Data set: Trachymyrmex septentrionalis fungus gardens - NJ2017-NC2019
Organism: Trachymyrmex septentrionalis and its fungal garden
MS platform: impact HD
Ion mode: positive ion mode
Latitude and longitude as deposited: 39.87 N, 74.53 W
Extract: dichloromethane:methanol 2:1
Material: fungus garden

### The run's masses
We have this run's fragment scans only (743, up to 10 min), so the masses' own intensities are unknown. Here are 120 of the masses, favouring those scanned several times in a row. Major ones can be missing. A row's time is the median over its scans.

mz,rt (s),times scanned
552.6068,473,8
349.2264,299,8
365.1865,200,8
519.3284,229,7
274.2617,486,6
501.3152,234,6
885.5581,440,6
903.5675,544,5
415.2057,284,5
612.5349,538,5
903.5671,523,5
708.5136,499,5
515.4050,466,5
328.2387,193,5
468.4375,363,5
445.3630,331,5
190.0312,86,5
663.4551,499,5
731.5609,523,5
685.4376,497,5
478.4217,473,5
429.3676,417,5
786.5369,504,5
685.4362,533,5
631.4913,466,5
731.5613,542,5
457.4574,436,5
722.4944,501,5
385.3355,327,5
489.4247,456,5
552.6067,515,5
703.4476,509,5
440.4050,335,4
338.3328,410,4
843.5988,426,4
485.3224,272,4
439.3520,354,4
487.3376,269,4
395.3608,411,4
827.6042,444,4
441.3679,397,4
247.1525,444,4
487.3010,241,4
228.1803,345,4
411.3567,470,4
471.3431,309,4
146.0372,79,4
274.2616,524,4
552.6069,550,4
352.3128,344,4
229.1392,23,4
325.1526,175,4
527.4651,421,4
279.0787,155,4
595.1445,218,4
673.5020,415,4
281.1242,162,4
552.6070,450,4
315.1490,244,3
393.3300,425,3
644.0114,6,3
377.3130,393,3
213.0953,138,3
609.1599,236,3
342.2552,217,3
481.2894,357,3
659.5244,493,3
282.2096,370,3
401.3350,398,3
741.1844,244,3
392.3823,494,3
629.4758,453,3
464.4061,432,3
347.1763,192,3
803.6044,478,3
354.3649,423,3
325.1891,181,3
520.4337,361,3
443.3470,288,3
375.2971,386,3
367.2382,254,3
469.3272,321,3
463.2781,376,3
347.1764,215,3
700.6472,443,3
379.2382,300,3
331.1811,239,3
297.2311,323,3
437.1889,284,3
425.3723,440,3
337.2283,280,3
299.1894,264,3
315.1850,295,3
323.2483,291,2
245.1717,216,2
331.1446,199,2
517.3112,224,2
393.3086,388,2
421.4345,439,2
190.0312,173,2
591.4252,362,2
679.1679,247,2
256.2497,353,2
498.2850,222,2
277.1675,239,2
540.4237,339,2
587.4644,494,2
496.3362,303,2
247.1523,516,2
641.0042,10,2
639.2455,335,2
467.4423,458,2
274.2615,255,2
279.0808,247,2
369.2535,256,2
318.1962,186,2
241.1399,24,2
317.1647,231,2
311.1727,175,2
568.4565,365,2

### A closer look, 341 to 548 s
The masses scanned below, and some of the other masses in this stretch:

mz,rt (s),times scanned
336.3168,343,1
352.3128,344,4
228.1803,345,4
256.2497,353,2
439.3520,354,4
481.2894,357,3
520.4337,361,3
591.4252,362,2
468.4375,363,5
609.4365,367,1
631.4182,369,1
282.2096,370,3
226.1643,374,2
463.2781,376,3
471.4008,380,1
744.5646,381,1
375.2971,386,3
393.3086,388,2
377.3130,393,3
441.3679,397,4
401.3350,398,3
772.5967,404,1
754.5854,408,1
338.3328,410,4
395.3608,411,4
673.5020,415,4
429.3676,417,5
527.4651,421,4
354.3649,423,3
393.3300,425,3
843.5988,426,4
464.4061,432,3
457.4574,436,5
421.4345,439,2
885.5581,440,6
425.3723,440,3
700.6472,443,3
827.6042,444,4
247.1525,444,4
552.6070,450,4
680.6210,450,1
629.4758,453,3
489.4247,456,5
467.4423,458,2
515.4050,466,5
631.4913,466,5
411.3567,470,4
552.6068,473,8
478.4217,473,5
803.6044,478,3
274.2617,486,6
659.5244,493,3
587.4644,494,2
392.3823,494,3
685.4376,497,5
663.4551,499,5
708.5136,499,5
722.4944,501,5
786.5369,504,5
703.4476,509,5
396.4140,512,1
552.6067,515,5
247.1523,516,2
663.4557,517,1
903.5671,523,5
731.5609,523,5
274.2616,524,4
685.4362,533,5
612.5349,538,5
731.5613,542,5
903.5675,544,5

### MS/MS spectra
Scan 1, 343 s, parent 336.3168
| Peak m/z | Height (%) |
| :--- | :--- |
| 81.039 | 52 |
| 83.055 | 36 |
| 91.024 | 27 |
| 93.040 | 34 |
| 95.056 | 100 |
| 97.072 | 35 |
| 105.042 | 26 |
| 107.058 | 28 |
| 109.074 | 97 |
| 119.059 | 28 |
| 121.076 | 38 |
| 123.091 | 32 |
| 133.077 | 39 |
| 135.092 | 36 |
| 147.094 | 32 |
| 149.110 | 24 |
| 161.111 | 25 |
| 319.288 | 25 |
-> Fragments with one fitting formula: 121.076 C7H9N2+.

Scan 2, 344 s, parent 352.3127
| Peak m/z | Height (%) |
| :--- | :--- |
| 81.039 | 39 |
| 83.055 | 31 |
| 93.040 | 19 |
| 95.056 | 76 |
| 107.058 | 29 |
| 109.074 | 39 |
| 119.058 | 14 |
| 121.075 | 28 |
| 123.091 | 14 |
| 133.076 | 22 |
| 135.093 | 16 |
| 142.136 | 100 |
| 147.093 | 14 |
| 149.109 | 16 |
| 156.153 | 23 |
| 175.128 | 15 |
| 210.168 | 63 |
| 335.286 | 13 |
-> Mass differences fit NH3 to 335.286.

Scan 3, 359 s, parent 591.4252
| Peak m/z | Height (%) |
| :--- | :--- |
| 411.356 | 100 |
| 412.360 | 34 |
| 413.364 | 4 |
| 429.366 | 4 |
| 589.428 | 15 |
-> Tentative composition C35H59O7+. A better scan would help confirm this. Much of the strong signal is not assigned to this ion.

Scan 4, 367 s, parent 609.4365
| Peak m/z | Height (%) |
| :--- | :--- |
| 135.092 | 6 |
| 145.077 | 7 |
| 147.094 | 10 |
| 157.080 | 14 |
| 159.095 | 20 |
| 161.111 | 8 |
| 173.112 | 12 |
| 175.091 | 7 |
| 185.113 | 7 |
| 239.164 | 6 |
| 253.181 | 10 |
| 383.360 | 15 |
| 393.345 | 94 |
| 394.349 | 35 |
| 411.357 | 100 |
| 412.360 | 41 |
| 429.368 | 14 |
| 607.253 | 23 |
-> Tentative composition C35H61O8+. Another ion of the same compound would help confirm this. Much of the strong signal is not assigned to this ion.

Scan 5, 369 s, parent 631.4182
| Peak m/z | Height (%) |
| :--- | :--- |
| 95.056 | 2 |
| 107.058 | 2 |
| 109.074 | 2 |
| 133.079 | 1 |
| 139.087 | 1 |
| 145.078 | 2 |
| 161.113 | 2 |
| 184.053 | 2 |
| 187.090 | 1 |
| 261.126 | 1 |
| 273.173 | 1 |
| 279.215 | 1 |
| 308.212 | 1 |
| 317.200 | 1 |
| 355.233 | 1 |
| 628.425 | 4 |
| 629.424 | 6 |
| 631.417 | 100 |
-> Tentative composition C35H60NaO8+. A better scan would help confirm this.

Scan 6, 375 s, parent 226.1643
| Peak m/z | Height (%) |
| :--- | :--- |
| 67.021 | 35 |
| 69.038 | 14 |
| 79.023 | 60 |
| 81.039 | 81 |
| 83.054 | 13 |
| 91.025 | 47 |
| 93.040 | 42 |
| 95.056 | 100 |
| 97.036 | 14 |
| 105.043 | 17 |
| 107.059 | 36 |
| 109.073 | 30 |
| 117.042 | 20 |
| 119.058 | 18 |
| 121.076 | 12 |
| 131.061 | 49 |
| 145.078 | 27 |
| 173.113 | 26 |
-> Fragments with one fitting formula: 121.076 C7H9N2+.

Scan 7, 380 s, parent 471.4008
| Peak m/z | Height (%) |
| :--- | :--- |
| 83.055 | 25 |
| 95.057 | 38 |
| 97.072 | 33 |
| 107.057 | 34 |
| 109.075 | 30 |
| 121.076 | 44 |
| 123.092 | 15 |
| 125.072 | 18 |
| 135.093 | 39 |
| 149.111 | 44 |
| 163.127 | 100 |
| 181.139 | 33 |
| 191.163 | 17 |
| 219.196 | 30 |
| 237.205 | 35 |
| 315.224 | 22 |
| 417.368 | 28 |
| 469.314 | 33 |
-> Mass differences fit 3 H2O to 417.368. Fragments with one fitting formula: 121.076 C7H9N2+.

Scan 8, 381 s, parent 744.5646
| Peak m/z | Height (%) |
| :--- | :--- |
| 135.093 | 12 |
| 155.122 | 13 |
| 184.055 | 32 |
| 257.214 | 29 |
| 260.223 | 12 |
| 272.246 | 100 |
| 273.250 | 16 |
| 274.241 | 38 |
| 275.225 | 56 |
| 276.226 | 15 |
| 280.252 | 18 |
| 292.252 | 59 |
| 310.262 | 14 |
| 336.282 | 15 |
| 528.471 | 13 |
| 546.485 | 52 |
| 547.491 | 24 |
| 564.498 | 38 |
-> Tentative composition C41H78NO10+. Much of the strong signal is not assigned to this ion.

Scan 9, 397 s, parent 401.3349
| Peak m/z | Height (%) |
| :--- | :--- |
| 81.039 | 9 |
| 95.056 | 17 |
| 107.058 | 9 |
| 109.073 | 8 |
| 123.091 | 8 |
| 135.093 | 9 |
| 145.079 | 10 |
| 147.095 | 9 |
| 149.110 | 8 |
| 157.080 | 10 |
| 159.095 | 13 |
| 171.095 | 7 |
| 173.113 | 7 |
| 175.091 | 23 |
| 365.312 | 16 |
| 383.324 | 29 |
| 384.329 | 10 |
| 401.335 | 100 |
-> Mass differences fit H2O to 383.324. Fragments with one fitting formula: 123.091 C7H11N2+.

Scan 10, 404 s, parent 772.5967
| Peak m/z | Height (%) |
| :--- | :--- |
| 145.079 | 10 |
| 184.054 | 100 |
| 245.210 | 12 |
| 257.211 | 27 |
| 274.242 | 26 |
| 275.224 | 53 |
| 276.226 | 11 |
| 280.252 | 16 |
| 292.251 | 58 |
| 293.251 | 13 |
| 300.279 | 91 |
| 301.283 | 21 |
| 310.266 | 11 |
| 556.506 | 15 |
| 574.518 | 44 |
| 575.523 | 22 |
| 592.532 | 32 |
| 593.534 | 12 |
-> Mass differences fit C6H12O6 to 592.532.

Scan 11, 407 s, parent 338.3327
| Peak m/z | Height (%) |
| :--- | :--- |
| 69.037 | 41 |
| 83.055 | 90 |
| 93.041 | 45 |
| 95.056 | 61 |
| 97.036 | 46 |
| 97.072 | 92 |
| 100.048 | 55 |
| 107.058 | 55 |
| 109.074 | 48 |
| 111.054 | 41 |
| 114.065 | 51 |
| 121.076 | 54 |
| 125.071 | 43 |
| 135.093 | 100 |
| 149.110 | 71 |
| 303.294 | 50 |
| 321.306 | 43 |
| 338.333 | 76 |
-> Mass differences fit NH3 to 321.306, H2O + NH3 to 303.294. Fragments with one fitting formula: 125.071 C6H9N2O+, 121.076 C7H9N2+.

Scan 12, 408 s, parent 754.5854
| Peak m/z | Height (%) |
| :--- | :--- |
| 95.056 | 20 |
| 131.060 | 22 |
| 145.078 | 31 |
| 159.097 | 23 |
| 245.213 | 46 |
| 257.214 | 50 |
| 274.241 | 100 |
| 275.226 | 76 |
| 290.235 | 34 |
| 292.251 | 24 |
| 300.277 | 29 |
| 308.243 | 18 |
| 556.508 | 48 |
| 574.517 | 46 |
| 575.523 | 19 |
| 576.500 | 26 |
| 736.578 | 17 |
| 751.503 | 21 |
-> Fragments with one fitting formula: 131.060 C8H7N2+.

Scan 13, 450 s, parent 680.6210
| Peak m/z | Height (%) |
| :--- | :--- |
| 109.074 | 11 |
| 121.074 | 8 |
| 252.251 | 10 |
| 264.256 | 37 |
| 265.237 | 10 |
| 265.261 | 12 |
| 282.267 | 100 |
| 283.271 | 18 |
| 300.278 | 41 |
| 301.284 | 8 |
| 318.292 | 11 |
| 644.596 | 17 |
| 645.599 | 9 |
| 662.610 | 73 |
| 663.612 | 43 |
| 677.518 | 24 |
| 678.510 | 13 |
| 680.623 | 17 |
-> Tentative composition C42H82NO5+. Much of the strong signal is not assigned to this ion.

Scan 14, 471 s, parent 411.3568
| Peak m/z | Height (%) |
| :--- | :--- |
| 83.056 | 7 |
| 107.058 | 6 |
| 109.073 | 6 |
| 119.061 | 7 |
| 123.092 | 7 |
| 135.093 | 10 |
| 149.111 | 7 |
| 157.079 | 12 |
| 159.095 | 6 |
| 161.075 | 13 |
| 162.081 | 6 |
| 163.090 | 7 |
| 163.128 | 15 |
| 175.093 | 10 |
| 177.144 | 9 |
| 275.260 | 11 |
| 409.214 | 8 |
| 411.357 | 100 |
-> Fragments with one fitting formula: 123.092 C7H11N2+, 119.061 C7H7N2+.

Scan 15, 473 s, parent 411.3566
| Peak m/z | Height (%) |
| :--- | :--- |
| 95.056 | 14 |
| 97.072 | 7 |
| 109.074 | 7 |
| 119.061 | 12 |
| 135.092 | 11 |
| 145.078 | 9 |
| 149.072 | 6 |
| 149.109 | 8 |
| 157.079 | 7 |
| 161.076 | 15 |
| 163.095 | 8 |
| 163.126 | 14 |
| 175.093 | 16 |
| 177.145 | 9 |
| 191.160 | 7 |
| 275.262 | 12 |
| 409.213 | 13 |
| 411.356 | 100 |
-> Fragments with one fitting formula: 135.092 C8H11N2+, 119.061 C7H7N2+.

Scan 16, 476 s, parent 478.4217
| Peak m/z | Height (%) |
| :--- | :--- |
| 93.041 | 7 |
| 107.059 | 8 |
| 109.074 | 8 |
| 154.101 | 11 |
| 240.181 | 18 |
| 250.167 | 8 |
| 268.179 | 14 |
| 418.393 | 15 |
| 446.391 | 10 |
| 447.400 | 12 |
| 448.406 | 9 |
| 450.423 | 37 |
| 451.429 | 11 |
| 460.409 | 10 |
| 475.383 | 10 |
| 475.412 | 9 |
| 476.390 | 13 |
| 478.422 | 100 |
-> Mass differences fit H2O to 460.409.

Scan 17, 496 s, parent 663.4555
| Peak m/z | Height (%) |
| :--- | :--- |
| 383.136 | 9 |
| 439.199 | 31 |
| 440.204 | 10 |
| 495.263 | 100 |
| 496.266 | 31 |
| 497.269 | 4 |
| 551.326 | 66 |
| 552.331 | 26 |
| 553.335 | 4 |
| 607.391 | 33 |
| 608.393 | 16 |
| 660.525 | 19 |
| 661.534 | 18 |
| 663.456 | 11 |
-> Ion formula C42H64O4P+; adduct and structure open. A better scan would help confirm this.

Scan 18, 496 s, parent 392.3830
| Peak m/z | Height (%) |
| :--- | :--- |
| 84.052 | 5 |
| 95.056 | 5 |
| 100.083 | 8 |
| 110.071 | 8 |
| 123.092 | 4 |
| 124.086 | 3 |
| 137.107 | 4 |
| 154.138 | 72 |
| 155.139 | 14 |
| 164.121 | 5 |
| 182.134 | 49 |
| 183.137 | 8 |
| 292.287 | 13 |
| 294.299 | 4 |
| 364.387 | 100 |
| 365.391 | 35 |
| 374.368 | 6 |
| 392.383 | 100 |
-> Mass differences fit CO to 364.387. Fragments with one fitting formula: 110.071 C5H8N3+.

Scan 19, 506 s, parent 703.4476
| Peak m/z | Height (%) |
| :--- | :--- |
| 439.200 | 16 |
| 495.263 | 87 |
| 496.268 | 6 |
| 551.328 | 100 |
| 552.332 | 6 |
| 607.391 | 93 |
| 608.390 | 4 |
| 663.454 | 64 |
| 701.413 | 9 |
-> Tentative composition C42H65NaO5P+. Estimated probability 0.87.
Peaks:
- 439.200 C24H33NaO4P+
- 495.263 C28H41NaO4P+
- 551.328 C34H48O4P+ loss of C8H17NaO
- 607.391 C38H56O4P+ loss of C4H9NaO
- 663.454 C42H64O4P+ loss of HNaO

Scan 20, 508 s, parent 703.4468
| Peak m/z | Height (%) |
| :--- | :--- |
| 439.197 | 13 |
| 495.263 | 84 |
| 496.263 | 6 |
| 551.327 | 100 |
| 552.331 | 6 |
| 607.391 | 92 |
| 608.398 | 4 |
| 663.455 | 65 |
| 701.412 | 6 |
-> Tentative composition C42H65NaO5P+. Estimated probability 0.87.
Peaks:
- 495.263 C28H41NaO4P+
- 551.327 C32H49NaO4P+ loss of C10H16O
- 663.455 C42H64O4P+ loss of HNaO

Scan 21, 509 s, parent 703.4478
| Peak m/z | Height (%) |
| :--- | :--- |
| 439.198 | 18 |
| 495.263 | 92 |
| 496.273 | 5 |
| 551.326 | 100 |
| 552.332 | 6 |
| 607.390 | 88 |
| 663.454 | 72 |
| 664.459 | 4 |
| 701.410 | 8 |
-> Tentative composition C42H65NaO5P+. Estimated probability 0.87.
Peaks:
- 495.263 C28H41NaO4P+
- 551.326 C32H49NaO4P+ loss of C10H16O
- 663.454 C42H64O4P+ loss of HNaO

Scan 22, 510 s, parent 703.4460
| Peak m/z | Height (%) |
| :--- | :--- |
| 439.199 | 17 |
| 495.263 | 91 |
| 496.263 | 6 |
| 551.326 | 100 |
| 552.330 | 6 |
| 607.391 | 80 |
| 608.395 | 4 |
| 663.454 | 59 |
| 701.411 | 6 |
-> Tentative composition C42H65NaO5P+. Estimated probability 0.87.
Peaks:
- 495.263 C28H41NaO4P+
- 551.326 C32H49NaO4P+ loss of C10H16O
- 607.391 C38H56O4P+ loss of C4H9NaO
- 663.454 C42H64O4P+ loss of HNaO

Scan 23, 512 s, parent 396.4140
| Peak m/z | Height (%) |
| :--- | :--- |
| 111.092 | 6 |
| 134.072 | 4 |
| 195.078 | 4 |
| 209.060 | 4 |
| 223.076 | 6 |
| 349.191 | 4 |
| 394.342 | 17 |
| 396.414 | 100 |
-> Fragments with one fitting formula: 134.072 C7H8N3+, 111.092 C6H11N2+.

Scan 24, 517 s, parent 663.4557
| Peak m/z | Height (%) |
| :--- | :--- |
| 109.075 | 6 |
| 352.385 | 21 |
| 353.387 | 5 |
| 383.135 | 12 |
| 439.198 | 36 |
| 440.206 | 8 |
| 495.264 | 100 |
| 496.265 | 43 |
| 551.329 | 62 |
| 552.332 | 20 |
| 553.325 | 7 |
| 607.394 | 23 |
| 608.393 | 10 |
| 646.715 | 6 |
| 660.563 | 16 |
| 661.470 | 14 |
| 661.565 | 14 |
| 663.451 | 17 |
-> Ion formula C42H64O4P+; adduct and structure open. A better scan would help confirm this.

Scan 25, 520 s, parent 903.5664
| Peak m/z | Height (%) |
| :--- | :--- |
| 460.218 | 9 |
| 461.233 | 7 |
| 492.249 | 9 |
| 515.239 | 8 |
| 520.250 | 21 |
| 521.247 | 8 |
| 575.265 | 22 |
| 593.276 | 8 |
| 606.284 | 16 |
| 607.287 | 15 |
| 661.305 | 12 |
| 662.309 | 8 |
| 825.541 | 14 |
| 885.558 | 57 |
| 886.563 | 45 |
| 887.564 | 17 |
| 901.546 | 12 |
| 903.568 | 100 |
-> Tentative composition C55H75N4O7+. A better scan would help confirm this. Estimated probability 0.71.
Peaks:
- 460.218 C36H28+•
- 492.249 C28H34N3O5+
- 520.250 C34H34NO4+
- 575.265 C35H35N4O4+
- 593.276 C35H37N4O5+
- 606.284 C38H40NO6+
- 661.305 C41H43NO7+•
- 662.309 C39H42N4O6+•
- 825.541 C51H73N2O7+ loss of C4H2N2
- 886.563 C55H74N4O6+•
- 903.568 C55H75N4O7+ precursor

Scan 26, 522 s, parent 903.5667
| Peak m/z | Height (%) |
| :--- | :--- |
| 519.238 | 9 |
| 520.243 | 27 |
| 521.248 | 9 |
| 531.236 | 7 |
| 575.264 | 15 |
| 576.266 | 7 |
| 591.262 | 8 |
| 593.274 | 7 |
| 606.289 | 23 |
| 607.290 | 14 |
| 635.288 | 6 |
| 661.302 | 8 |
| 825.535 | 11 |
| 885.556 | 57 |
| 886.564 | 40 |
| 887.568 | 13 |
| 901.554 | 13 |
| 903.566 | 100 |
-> Tentative composition C55H75N4O7+. A better scan would help confirm this.

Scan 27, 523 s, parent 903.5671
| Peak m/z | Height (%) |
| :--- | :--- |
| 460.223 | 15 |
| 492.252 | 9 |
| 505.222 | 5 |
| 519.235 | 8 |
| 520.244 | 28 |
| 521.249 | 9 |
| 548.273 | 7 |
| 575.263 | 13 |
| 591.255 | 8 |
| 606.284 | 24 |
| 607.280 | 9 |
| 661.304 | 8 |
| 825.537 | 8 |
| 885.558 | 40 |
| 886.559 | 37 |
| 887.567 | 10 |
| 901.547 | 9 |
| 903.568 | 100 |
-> Tentative composition C55H75N4O7+. A better scan would help confirm this. Estimated probability 0.51.
Peaks:
- 460.223 C27H30N3O4+
- 492.252 C33H34NO3+
- 519.235 C29H33N3O6+•
- 520.244 C29H34N3O6+
- 575.263 C32H37N3O7+•
- 606.284 C38H40NO6+
- 607.280 C37H39N2O6+
- 661.304 C41H43NO7+•
- 886.559 C55H74N4O6+•
- 903.568 C55H75N4O7+ precursor

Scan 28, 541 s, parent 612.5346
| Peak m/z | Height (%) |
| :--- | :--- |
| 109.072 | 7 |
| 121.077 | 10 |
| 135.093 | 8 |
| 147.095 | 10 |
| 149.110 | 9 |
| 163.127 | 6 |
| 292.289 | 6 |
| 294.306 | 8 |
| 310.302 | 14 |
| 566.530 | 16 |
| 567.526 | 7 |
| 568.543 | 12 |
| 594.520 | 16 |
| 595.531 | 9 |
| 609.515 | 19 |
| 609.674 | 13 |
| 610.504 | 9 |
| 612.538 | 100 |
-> Mass differences fit CO2 to 568.543.

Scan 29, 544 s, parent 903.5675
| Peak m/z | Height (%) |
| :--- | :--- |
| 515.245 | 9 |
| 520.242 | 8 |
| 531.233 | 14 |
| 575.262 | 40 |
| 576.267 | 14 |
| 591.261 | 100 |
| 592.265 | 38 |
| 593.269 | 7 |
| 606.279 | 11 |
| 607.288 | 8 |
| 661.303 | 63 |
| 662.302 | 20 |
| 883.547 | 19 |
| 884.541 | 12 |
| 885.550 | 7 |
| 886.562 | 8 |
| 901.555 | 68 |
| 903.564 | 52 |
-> Tentative composition C55H75N4O7+. The call may need more than this one scan. Estimated probability 0.52.
Peaks:
- 515.245 C33H31N4O2+
- 575.262 C32H37N3O7+•
- 661.303 C39H41N4O6+
- 885.550 C55H73N4O6+ loss of H2O
- 903.564 C55H75N4O7+ precursor

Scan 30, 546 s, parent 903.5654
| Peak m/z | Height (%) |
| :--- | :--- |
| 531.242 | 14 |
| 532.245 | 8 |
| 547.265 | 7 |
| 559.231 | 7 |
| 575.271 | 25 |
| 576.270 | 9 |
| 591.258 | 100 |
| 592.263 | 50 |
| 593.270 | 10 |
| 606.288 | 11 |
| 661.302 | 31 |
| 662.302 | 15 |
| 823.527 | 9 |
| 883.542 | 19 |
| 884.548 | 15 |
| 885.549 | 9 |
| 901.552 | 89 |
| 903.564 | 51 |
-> Tentative composition C55H75N4O7+. The call may need more than this one scan.

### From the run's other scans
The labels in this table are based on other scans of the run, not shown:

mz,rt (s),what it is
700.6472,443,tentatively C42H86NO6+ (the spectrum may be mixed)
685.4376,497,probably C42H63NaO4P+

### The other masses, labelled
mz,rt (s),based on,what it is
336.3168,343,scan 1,unknown
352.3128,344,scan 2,unknown
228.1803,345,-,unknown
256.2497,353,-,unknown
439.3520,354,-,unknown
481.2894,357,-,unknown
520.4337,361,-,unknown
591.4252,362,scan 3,tentatively C35H59O7+ (the spectrum may be mixed)
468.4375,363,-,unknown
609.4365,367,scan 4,tentatively C35H61O8+ (the spectrum may be mixed)
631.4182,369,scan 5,tentatively C35H60NaO8+
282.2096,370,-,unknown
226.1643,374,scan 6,unknown
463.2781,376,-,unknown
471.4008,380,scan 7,unknown
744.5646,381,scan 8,tentatively C41H78NO10+ (the spectrum may be mixed)
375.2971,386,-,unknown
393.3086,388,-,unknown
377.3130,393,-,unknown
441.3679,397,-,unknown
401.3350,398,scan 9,unknown
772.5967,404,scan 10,unknown
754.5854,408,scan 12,unknown
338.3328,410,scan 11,unknown
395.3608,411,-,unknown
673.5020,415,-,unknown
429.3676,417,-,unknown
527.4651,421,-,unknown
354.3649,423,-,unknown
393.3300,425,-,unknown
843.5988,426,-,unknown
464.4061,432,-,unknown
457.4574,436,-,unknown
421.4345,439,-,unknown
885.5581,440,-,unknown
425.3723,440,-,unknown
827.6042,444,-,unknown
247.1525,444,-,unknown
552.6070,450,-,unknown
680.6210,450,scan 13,tentatively C42H82NO5+ (the spectrum may be mixed)
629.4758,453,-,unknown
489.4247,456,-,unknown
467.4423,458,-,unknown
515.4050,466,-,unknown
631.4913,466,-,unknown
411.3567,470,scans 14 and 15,unknown
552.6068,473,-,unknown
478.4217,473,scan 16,unknown
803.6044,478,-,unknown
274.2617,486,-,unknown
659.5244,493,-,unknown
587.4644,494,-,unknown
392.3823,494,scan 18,unknown
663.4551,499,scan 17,probably C42H64O4P+
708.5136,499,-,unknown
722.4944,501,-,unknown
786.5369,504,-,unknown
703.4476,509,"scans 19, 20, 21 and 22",tentatively C42H65NaO5P+
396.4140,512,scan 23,unknown
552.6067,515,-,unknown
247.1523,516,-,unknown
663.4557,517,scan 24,probably C42H64O4P+
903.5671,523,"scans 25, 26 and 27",tentatively C55H75N4O7+
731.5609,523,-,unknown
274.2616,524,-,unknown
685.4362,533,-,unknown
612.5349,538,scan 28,unknown
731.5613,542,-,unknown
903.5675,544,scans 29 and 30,tentatively C55H75N4O7+